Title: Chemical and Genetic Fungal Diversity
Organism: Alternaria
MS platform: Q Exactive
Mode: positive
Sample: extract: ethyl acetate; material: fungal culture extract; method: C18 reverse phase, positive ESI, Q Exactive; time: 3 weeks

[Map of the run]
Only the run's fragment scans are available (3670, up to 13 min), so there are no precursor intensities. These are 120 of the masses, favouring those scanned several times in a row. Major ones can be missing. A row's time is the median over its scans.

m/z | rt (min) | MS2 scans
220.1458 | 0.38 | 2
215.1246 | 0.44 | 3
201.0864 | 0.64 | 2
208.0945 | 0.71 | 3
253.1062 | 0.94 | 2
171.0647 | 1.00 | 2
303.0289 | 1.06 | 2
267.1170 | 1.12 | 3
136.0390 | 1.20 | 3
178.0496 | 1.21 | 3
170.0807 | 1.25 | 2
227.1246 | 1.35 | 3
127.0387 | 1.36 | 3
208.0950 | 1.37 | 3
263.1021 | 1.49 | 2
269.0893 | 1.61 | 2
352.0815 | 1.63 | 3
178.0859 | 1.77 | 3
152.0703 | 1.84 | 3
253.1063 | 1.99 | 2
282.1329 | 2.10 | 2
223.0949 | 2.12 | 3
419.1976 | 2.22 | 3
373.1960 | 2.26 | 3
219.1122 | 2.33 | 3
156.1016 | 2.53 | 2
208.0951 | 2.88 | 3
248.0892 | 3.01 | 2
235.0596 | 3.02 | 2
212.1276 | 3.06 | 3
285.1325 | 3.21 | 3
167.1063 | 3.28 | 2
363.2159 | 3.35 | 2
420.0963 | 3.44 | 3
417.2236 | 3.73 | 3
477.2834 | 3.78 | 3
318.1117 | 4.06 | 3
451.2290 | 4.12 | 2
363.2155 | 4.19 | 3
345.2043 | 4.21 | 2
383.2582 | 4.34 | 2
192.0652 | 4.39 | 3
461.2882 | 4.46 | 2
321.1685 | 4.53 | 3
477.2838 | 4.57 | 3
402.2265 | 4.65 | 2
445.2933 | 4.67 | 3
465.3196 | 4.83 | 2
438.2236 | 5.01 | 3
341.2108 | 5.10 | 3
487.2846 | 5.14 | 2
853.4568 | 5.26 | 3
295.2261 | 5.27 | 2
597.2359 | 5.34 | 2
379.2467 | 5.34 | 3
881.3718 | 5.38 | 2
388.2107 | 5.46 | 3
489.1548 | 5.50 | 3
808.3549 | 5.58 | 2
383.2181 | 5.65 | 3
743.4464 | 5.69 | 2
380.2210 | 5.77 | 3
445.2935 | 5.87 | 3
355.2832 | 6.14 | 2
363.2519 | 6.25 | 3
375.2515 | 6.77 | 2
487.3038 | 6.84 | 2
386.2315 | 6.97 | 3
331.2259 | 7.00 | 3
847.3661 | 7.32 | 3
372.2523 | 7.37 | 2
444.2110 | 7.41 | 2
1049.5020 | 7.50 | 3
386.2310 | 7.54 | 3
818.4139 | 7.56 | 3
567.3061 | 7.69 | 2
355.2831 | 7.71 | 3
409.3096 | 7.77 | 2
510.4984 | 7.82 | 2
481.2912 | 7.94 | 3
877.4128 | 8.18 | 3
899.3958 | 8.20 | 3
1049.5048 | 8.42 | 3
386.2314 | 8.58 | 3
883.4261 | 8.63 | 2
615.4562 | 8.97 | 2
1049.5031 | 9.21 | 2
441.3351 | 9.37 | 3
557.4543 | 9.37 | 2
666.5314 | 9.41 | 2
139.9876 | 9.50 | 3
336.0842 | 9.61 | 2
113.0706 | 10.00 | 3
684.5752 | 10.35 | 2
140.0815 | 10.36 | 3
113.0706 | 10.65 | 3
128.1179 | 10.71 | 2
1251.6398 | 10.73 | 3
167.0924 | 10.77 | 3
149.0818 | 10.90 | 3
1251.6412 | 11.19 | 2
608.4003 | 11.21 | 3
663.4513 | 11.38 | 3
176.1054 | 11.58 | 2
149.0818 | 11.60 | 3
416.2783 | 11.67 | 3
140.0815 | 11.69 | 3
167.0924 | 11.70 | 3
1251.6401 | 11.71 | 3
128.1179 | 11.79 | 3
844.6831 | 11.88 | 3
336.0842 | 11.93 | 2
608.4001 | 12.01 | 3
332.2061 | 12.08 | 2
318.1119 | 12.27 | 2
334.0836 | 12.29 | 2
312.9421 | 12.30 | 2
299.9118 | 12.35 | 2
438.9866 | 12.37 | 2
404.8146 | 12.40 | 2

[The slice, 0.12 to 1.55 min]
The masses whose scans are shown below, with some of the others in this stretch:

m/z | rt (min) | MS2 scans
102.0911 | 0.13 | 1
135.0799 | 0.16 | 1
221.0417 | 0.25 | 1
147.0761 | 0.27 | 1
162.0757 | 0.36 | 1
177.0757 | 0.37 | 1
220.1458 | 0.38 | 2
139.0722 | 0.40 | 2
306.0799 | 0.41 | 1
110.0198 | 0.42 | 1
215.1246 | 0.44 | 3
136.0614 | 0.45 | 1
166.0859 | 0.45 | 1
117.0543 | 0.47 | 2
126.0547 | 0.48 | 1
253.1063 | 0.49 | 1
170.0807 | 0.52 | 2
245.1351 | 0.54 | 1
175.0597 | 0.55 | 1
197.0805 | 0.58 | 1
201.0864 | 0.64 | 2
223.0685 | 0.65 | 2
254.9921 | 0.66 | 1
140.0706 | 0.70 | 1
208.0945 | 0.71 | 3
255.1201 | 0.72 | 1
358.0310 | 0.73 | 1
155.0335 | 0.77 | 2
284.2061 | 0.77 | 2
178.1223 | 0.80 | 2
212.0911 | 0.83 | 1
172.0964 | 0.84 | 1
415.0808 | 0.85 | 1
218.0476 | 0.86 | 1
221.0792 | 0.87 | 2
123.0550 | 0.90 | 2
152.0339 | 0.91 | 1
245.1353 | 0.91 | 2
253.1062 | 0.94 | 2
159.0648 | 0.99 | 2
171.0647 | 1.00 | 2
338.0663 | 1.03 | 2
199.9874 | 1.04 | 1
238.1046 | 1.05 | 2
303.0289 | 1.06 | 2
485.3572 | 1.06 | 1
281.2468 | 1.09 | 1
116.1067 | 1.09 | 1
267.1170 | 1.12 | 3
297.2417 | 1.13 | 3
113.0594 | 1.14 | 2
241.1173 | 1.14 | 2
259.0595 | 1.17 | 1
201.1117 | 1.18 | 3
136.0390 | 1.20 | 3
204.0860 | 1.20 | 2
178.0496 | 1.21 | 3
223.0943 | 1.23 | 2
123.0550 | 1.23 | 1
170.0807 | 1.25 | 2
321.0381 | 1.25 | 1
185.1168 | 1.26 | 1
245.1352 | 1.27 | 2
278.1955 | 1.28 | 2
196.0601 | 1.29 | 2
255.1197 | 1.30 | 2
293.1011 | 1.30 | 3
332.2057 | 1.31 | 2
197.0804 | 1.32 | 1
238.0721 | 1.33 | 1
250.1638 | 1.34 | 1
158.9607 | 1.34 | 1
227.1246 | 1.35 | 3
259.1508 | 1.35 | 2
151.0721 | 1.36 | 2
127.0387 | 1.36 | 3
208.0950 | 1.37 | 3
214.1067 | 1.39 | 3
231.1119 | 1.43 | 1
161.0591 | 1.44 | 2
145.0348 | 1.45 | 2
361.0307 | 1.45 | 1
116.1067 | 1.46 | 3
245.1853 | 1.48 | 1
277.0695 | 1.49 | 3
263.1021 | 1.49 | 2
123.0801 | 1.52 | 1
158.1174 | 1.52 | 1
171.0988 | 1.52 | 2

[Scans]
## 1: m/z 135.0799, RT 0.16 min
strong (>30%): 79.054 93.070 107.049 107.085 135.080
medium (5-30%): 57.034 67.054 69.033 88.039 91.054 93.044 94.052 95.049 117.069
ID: Ion formula C9H11O+; adduct and structure open. This scan alone may not settle the call.
Peaks:
  135.080 C9H11O+ (precursor)
  117.069 C9H9+ (loss of H2O)
  107.085 C8H11+ (loss of CO)
  107.049 C7H7O+ (loss of C2H4)
  95.049 C6H7O+ (loss of C3H4)
  93.070 C7H9+ (loss of C2H2O)
  91.054 C7H7+ (loss of C2H4O)
  79.054 C6H7+ (loss of C3H4O)
  69.033 C4H5O+ (loss of C5H6)
  67.054 C5H7+ (loss of C4H4O)
  57.034 C3H5O+ (loss of C6H6)

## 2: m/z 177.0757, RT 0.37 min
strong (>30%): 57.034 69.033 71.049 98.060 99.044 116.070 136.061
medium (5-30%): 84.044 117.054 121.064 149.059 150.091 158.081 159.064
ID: Ion C7H13O5+, likely [M+H]+ of C7H12O5; structure open.

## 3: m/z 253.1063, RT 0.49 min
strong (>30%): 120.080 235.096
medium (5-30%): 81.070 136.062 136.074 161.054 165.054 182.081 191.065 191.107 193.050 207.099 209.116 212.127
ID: Neutral losses: H2O to 235.096, CO2 to 209.116. By mass alone: 120.080 C8H10N+, 81.070 C6H9+.

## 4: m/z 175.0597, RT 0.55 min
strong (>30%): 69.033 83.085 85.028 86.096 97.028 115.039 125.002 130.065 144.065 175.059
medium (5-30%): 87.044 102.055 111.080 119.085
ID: Neutral losses: C2H4O2 to 115.039. By mass alone: 115.039 C5H7O3+, 102.055 C4H8NO2+, 97.028 C5H5O2+, 87.044 C4H7O2+, 85.028 C4H5O2+, 69.033 C4H5O+.

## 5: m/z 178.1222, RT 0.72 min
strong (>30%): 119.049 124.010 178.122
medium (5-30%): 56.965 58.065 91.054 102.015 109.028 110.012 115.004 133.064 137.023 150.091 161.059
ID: Ion formula probably C11H16NO+.

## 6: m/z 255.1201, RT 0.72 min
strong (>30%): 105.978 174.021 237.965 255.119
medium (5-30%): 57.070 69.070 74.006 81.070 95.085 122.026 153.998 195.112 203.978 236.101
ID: Ion formula probably C11H20NaO5+. This spectrum alone may not be enough to confirm it. Some main peaks are unassigned, so the spectrum may be mixed.

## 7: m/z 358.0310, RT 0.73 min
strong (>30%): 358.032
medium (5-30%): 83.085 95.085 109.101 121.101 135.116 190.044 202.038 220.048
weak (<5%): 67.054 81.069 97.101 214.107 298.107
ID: By mass alone: 135.116 C10H15+, 109.101 C8H13+, 97.101 C7H13+, 95.085 C7H11+, 83.085 C6H11+, 81.069 C6H9+, 67.054 C5H7+.

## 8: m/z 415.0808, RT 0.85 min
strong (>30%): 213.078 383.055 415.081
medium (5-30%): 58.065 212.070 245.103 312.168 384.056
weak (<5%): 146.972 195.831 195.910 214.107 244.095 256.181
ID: Neutral losses: CH4O to 383.055. By mass alone: 58.065 C3H8N+.

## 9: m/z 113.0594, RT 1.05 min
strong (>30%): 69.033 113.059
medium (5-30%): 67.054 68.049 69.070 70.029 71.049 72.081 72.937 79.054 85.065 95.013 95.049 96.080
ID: Ion formula C6H9O2+; adduct and structure open.
Peaks:
  113.059 C6H9O2+ (precursor)
  95.049 C6H7O+ (loss of H2O)
  85.065 C5H9O+ (loss of CO)
  71.049 C4H7O+ (loss of C2H2O)
  69.070 C5H9+ (loss of CO2)
  69.033 C4H5O+ (loss of C2H4O)
  67.054 C5H7+ (loss of CH2O2)
Structure candidates for C6H10O3 [M+H-H2O]+, most likely first:
  14% (Hydroxyethyl)methacrylate, C=C(C)C(=O)OCCO
  86% none of these

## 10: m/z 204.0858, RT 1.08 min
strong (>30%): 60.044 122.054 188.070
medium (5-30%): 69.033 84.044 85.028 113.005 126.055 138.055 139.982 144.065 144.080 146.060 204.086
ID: Ion formula C8H14NO5+; adduct and structure open. This scan alone may not settle the call.
Peaks:
  204.086 C8H14NO5+ (precursor)
  144.065 C6H10NO3+ (loss of C2H4O2)
  138.055 C7H8NO2+
  126.055 C6H8NO2+ (loss of C2H6O3)
  85.028 C4H5O2+
  84.044 C4H6NO+
  69.033 C4H5O+
  60.044 C2H6NO+

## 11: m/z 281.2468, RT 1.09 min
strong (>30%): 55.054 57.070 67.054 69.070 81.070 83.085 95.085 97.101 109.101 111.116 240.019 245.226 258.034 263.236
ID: Ion formula C18H33O2+; adduct and structure open.
Peaks:
  263.236 C18H31O+ (loss of H2O)
  245.226 C18H29+ (loss of 2 H2O)
  111.116 C8H15+
  109.101 C8H13+
  97.101 C7H13+
  95.085 C7H11+
  83.085 C6H11+
  81.070 C6H9+
  69.070 C5H9+
  67.054 C5H7+
  57.070 C4H9+
  55.054 C4H7+

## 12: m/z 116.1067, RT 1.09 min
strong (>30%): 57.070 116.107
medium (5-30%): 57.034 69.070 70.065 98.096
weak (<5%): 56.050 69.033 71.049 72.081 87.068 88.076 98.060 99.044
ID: Ion formula C6H14NO+; adduct and structure open.
Peaks:
  116.107 C6H14NO+ (precursor)
  98.096 C6H12N+ (loss of H2O)
  88.076 C4H10NO+ (loss of C2H4)
  72.081 C4H10N+ (loss of C2H4O)
  71.049 C4H7O+ (loss of C2H7N)
  70.065 C4H8N+ (loss of C2H6O)
  69.070 C5H9+ (loss of CH5NO)
  57.070 C4H9+ (loss of C2H5NO)
  57.034 C3H5O+ (loss of C3H9N)
  56.050 C3H6N+ (loss of C3H8O)

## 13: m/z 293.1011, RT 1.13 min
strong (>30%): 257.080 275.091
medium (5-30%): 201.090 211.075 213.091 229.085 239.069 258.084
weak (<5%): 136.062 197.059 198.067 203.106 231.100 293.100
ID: [M+H]+, C15H16O6, C1(=O)OC2(C)CC(O)C(O)C=C2c2cc(OC)cc(O)c21, Altenuene [level 2]. Class: Benzopyrans.
Peaks:
  293.100 C15H17O6+ (precursor)
  275.091 C15H15O5+ (loss of H2O)
  257.080 C15H13O4+ (loss of 2 H2O)
  239.069 C15H11O3+ (loss of 3 H2O)
  229.085 C14H13O3+ (loss of CH2O2 + H2O)
  213.091 C14H13O2+ (loss of CH4O4)
  211.075 C14H11O2+
  203.106 C13H15O2+ (loss of C2H2O4)
  201.090 C13H13O2+ (loss of C2H4O4)
  197.059 C13H9O2+

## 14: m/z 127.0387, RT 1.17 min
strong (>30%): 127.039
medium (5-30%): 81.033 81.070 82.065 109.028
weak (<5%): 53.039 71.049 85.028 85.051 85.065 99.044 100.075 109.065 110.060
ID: Ion formula C6H7O3+; adduct and structure open.
Peaks:
  127.039 C6H7O3+ (precursor)
  109.028 C6H5O2+ (loss of H2O)
  99.044 C5H7O2+ (loss of CO)
  85.028 C4H5O2+ (loss of C2H2O)
  81.033 C5H5O+ (loss of CH2O2)
  71.049 C4H7O+ (loss of C2O2)
  53.039 C4H5+ (loss of C2H2O3)

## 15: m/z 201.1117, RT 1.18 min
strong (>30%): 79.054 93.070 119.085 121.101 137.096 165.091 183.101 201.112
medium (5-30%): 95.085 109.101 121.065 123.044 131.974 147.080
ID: Ion formula C10H17O4+; adduct and structure open.
Peaks:
  201.112 C10H17O4+ (precursor)
  183.101 C10H15O3+ (loss of H2O)
  165.091 C10H13O2+ (loss of 2 H2O)
  147.080 C10H11O+ (loss of 3 H2O)
  137.096 C9H13O+ (loss of CH2O2 + H2O)
  123.044 C7H7O2+
  121.065 C8H9O+
  119.085 C9H11+
  109.101 C8H13+ (loss of C2H4O4)
  95.085 C7H11+
  93.070 C7H9+
  79.054 C6H7+

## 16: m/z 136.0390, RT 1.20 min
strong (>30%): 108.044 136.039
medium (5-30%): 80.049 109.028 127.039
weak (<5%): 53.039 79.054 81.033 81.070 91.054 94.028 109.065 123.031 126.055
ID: Ion formula C7H6NO2+; adduct and structure open.
Peaks:
  136.039 C7H6NO2+ (precursor)
  109.028 C6H5O2+ (loss of HCN)
  108.044 C6H6NO+ (loss of CO)
  94.028 C5H4NO+ (loss of C2H2O)
  81.033 C5H5O+ (loss of C2HNO)
  80.049 C5H6N+ (loss of C2O2)
  53.039 C4H5+ (loss of C3HNO2)

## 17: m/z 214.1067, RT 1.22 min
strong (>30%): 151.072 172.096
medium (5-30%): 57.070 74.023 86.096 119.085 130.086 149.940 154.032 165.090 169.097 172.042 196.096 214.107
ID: Ion formula C10H16NO4+; adduct and structure open.
Peaks:
  214.107 C10H16NO4+ (precursor)
  196.096 C10H14NO3+ (loss of H2O)
  172.096 C8H14NO3+ (loss of C2H2O)
  130.086 C6H12NO2+ (loss of C4H4O2)
  119.085 C9H11+ (loss of CH5NO4)
  86.096 C5H12N+
  74.023 C2H4NO2+
  57.070 C4H9+

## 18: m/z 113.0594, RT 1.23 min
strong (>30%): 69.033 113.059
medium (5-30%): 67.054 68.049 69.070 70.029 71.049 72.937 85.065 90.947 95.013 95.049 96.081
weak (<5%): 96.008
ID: Ion formula C6H9O2+; adduct and structure open. Possibly formed in the source.
Peaks:
  113.059 C6H9O2+ (precursor)
  95.049 C6H7O+ (loss of H2O)
  85.065 C5H9O+ (loss of CO)
  71.049 C4H7O+ (loss of C2H2O)
  69.070 C5H9+ (loss of CO2)
  69.033 C4H5O+ (loss of C2H4O)
  67.054 C5H7+ (loss of CH2O2)

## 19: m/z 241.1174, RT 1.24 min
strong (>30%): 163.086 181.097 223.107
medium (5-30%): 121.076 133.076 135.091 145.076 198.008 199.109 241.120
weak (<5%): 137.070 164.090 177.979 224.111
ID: Ion C11H17N2O4+, likely [M+H]+ of C11H16N2O4; structure open.
Peaks:
  241.120 C11H17N2O4+ (precursor)
  223.107 C11H15N2O3+ (loss of H2O)
  181.097 C9H13N2O2+ (loss of C2H4O2)
  163.086 C9H11N2O+ (loss of C2H6O3)
  145.076 C9H9N2+
  135.091 C8H11N2+
  133.076 C8H9N2+
  121.076 C7H9N2+

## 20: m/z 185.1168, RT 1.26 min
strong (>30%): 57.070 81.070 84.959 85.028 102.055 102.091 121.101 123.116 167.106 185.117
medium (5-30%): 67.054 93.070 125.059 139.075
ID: Neutral losses: H2O to 167.106, C2H6O to 139.075. By mass alone: 139.075 C8H11O2+, 125.059 C7H9O2+, 123.116 C9H15+, 93.070 C7H9+, 85.028 C4H5O2+, 81.070 C6H9+, 67.054 C5H7+, 57.070 C4H9+.

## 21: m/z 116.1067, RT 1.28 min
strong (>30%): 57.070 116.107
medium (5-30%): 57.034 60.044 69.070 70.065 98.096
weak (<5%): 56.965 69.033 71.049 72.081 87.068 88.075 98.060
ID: Ion formula C6H14NO+; adduct and structure open.
Peaks:
  116.107 C6H14NO+ (precursor)
  98.096 C6H12N+ (loss of H2O)
  88.075 C4H10NO+ (loss of C2H4)
  72.081 C4H10N+ (loss of C2H4O)
  71.049 C4H7O+ (loss of C2H7N)
  70.065 C4H8N+ (loss of C2H6O)
  69.070 C5H9+ (loss of CH5NO)
  60.044 C2H6NO+ (loss of C4H8)
  57.070 C4H9+ (loss of C2H5NO)
  57.034 C3H5O+ (loss of C3H9N)

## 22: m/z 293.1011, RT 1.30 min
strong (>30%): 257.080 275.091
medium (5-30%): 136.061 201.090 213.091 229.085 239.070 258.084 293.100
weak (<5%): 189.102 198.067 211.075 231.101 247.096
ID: Level 2: Altenuene | C15H16O6 | [M+H]+ | COc1cc(O)c2c(c1)C1=CC(O)C(O)CC1(C)OC2=O. Compound class: Organoheterocyclic compounds / Benzopyrans.
Peaks:
  293.100 C15H17O6+ (precursor)
  275.091 C15H15O5+ (loss of H2O)
  257.080 C15H13O4+ (loss of 2 H2O)
  239.070 C15H11O3+ (loss of 3 H2O)
  231.101 C14H15O3+ (loss of CH2O3)
  229.085 C14H13O3+ (loss of CH2O2 + H2O)
  213.091 C14H13O2+ (loss of CH4O4)
  211.075 C14H11O2+
  201.090 C13H13O2+ (loss of C2H4O4)

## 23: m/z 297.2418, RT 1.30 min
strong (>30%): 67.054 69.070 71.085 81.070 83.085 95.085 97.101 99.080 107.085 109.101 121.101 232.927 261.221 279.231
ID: Ion formula C18H33O3+; adduct and structure open.
Peaks:
  279.231 C18H31O2+ (loss of H2O)
  261.221 C18H29O+ (loss of 2 H2O)
  109.101 C8H13+
  107.085 C8H11+
  99.080 C6H11O+
  97.101 C7H13+
  95.085 C7H11+
  83.085 C6H11+
  81.070 C6H9+
  71.085 C5H11+
  69.070 C5H9+
  67.054 C5H7+

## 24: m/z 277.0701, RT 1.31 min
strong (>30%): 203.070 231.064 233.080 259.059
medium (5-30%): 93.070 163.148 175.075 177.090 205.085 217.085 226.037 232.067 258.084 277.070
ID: Ion C14H13O6+, likely [M+H]+ of C14H12O6; structure open.
Peaks:
  277.070 C14H13O6+ (precursor)
  259.059 C14H11O5+ (loss of H2O)
  233.080 C13H13O4+ (loss of CO2)
  231.064 C13H11O4+ (loss of CH2O2)
  205.085 C12H13O3+ (loss of C2O3)
  203.070 C12H11O3+ (loss of C2H2O3)
  177.090 C11H13O2+ (loss of C3O4)
  175.075 C11H11O2+
  93.070 C7H9+

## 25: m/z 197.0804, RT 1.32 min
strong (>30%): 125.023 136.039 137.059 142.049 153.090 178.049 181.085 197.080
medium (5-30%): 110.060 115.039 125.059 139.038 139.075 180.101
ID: Ion formula C10H13O4+; adduct and structure open. Possibly formed in the source.

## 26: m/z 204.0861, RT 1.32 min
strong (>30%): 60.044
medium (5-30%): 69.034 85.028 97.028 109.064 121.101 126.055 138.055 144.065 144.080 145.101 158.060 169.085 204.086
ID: Ion formula C8H14NO5+; adduct and structure open.
Peaks:
  204.086 C8H14NO5+ (precursor)
  144.065 C6H10NO3+ (loss of C2H4O2)
  138.055 C7H8NO2+
  126.055 C6H8NO2+ (loss of C2H6O3)
  109.064 C7H9O+ (loss of CH5NO4)
  97.028 C5H5O2+
  85.028 C4H5O2+
  69.034 C4H5O+
  60.044 C2H6NO+

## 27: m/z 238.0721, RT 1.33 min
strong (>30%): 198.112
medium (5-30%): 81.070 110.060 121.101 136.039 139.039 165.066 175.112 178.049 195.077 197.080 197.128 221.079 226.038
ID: By mass alone: 139.039 C7H7O3+, 110.060 C6H8NO+, 81.070 C6H9+.

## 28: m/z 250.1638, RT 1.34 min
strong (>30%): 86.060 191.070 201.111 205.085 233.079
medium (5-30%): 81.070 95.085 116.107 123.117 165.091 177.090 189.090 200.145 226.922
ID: Ion formula C11H24NO5+; adduct and structure open. This scan alone may not settle the call.
Peaks:
  201.111 C10H17O4+
  165.091 C10H13O2+
  123.117 C9H15+
  95.085 C7H11+
  81.070 C6H9+

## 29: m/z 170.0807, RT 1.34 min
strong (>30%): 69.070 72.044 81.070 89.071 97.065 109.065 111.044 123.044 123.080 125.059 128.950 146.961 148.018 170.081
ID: Ion formula C8H12NO3+; adduct and structure open.
Peaks:
  170.081 C8H12NO3+ (precursor)
  125.059 C7H9O2+ (loss of CH3NO)
  123.044 C7H7O2+ (loss of CH5NO)
  111.044 C6H7O2+ (loss of C2H5NO)
  109.065 C7H9O+ (loss of CH3NO2)
  97.065 C6H9O+ (loss of C2H3NO2)
  81.070 C6H9+ (loss of C2H3NO3)
  72.044 C3H6NO+ (loss of C5H6O2)
  69.070 C5H9+

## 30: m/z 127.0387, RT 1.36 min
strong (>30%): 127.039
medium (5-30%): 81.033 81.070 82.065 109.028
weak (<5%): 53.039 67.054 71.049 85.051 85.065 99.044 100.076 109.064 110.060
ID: Ion formula C6H7O3+; adduct and structure open.
Peaks:
  127.039 C6H7O3+ (precursor)
  109.028 C6H5O2+ (loss of H2O)
  99.044 C5H7O2+ (loss of CO)
  81.033 C5H5O+ (loss of CH2O2)
  71.049 C4H7O+ (loss of C2O2)
  53.039 C4H5+ (loss of C2H2O3)

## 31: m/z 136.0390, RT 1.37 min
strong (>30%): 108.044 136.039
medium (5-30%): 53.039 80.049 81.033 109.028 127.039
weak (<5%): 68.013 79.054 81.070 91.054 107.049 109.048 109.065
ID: Ion formula C7H6NO2+; adduct and structure open.
Peaks:
  136.039 C7H6NO2+ (precursor)
  109.028 C6H5O2+ (loss of HCN)
  108.044 C6H6NO+ (loss of CO)
  81.033 C5H5O+ (loss of C2HNO)
  80.049 C5H6N+ (loss of C2O2)
  68.013 C3H2NO+ (loss of C4H4O)
  53.039 C4H5+ (loss of C3HNO2)

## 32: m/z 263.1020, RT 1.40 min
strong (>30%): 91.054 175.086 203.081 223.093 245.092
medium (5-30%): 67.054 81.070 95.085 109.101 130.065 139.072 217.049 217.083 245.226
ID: Ion C13H15N2O4+, likely [M+H]+ of C13H14N2O4; structure open. Likely class: Carboxylic acids and derivatives.
Peaks:
  217.049 C12H9O4+ (loss of CH6N2)
  203.081 C11H11N2O2+ (loss of C2H4O2)
  175.086 C10H11N2O+ (loss of C3H4O3)
  130.065 C9H8N+
  95.085 C7H11+
  91.054 C7H7+
  81.070 C6H9+
  67.054 C5H7+
Structure candidates for C13H14N2O4 [M+H]+, most likely first:
  46% O=C(O)CC1NC(=O)C(Cc2ccccc2)NC1=O
  54% none of these

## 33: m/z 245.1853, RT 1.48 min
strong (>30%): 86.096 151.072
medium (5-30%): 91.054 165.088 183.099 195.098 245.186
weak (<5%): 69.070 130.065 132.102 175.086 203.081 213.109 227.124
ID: Ion C12H25N2O3+, likely [M+H]+ of C12H24N2O3; structure open. Likely class: Carboxylic acids and derivatives.
Peaks:
  245.186 C12H25N2O3+ (precursor)
  91.054 C7H7+
  86.096 C5H12N+
  69.070 C5H9+
Structure candidates for C12H24N2O3 [M+H]+, most likely first:
  9% Isoleucylisoleucine, CCC(C)C(N)C(=O)NC(C(=O)O)C(C)CC
  8% H-Leu-Ile-OH, CCC(C)C(NC(=O)C(N)CC(C)C)C(=O)O
  7% Leucylleucine, CC(C)CC(N)C(=O)NC(CC(C)C)C(=O)O
  5% H-Ile-Leu-OH, CCC(C)C(N)C(=O)NC(CC(C)C)C(=O)O
  71% none of these

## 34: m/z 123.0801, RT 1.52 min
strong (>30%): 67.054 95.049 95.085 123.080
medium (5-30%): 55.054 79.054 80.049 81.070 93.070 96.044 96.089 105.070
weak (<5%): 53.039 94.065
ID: Ion C8H11O+, likely [M+H]+ of C8H10O; structure open.
Peaks:
  123.080 C8H11O+ (precursor)
  105.070 C8H9+ (loss of H2O)
  95.085 C7H11+ (loss of CO)
  95.049 C6H7O+ (loss of C2H4)
  93.070 C7H9+ (loss of CH2O)
  81.070 C6H9+ (loss of C2H2O)
  79.054 C6H7+ (loss of C2H4O)
  67.054 C5H7+ (loss of C3H4O)
  55.054 C4H7+ (loss of C4H4O)

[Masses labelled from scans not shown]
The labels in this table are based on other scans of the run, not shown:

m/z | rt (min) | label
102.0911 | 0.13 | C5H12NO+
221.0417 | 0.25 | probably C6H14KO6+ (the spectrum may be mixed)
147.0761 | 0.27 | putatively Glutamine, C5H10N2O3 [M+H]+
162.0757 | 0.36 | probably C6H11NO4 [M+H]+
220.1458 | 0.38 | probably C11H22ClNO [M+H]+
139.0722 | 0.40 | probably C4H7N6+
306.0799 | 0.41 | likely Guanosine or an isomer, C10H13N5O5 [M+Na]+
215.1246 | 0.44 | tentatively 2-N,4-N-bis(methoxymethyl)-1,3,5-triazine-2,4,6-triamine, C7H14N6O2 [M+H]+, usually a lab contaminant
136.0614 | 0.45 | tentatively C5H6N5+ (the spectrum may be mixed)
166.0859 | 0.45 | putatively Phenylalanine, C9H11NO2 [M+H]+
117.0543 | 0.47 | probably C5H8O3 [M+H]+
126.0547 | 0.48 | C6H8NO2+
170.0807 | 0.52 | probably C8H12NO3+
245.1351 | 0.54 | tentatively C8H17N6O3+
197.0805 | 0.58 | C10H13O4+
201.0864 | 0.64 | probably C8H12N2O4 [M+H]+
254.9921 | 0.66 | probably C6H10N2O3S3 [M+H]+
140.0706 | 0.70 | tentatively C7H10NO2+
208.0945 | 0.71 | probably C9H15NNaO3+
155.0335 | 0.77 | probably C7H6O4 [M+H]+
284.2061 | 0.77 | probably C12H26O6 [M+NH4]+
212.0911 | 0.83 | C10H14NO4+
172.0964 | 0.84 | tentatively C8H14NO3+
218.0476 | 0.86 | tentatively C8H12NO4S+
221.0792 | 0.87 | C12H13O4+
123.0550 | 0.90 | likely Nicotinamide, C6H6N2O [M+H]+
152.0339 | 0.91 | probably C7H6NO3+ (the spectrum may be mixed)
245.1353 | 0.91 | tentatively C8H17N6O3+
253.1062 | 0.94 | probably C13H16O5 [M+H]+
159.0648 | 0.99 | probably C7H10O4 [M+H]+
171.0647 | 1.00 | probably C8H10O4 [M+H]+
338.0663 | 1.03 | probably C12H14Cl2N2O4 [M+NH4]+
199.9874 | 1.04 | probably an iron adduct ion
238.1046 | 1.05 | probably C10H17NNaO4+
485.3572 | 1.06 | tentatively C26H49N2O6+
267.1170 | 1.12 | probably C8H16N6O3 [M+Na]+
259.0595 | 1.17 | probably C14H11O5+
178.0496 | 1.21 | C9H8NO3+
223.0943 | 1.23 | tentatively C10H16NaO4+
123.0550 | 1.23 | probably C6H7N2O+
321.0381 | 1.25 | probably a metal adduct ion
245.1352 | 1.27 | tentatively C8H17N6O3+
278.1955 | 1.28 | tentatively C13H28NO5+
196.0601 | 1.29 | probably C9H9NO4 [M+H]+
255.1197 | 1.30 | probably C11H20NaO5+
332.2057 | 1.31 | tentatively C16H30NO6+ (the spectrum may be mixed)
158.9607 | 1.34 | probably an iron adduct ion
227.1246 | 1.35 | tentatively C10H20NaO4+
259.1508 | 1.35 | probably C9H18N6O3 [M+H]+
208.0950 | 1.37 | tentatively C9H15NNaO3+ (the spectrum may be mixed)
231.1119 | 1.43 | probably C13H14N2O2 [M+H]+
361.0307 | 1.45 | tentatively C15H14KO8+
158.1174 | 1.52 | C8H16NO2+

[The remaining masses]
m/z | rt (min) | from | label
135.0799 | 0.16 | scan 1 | probably C9H11O+
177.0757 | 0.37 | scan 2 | probably C7H12O5 [M+H]+
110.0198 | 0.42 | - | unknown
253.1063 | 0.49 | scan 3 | unknown
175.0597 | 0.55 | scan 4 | unknown
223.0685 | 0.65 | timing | probably [M+Na]+ of the molecule that gives 201.0864 (C8H12N2O4)
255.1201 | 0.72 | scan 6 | tentatively C11H20NaO5+ (the spectrum may be mixed)
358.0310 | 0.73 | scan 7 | unknown
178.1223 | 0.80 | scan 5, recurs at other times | tentatively C11H16NO+ (perhaps background, or a peak's tail)
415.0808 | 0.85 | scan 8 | unknown
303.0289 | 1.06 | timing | probably [M+H-H2O]+ of the molecule that gives 338.0663 (C12H14Cl2N2O4)
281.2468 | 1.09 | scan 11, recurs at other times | C18H33O2+ (perhaps background, or a peak's tail)
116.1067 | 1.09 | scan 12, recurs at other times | C6H14NO+ (perhaps background, or a peak's tail)
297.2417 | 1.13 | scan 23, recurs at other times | C18H33O3+ (perhaps background, or a peak's tail)
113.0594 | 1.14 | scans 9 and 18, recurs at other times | C6H9O2+ (perhaps background, or a peak's tail)
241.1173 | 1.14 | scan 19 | probably C11H16N2O4 [M+H]+
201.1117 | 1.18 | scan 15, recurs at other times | C10H17O4+ (perhaps background, or a peak's tail)
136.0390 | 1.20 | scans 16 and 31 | C7H6NO2+
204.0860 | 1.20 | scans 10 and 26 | probably C8H14NO5+
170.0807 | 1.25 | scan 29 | C8H12NO3+
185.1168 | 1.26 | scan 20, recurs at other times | unknown (perhaps background, or a peak's tail)
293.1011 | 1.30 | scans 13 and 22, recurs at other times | putatively Altenuene, C15H16O6 [M+H]+ (perhaps background, or a peak's tail)
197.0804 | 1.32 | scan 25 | probably C10H13O4+
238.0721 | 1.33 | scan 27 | unknown
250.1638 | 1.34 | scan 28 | probably C11H24NO5+
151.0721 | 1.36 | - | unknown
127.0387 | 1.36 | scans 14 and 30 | C6H7O3+
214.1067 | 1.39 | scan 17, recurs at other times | C10H16NO4+ (perhaps background, or a peak's tail)
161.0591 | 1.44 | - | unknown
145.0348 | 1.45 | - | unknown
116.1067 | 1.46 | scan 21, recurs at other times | C6H14NO+ (perhaps background, or a peak's tail)
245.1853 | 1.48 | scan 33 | probably C12H24N2O3 [M+H]+
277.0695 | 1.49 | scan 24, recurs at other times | probably C14H12O6 [M+H]+ (perhaps background, or a peak's tail)
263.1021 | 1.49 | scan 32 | probably C13H14N2O4 [M+H]+
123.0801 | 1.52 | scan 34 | probably C8H10O [M+H]+
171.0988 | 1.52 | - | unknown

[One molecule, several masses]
- At 0.64 min, 2 masses probably come from one molecule, C8H12N2O4: 201.0864 [M+H]+ and 223.0685 [M+Na]+.
- At 1.03 min, 2 masses probably come from one molecule, C12H14Cl2N2O4: 338.0663 [M+NH4]+ and 303.0289 [M+H-H2O]+.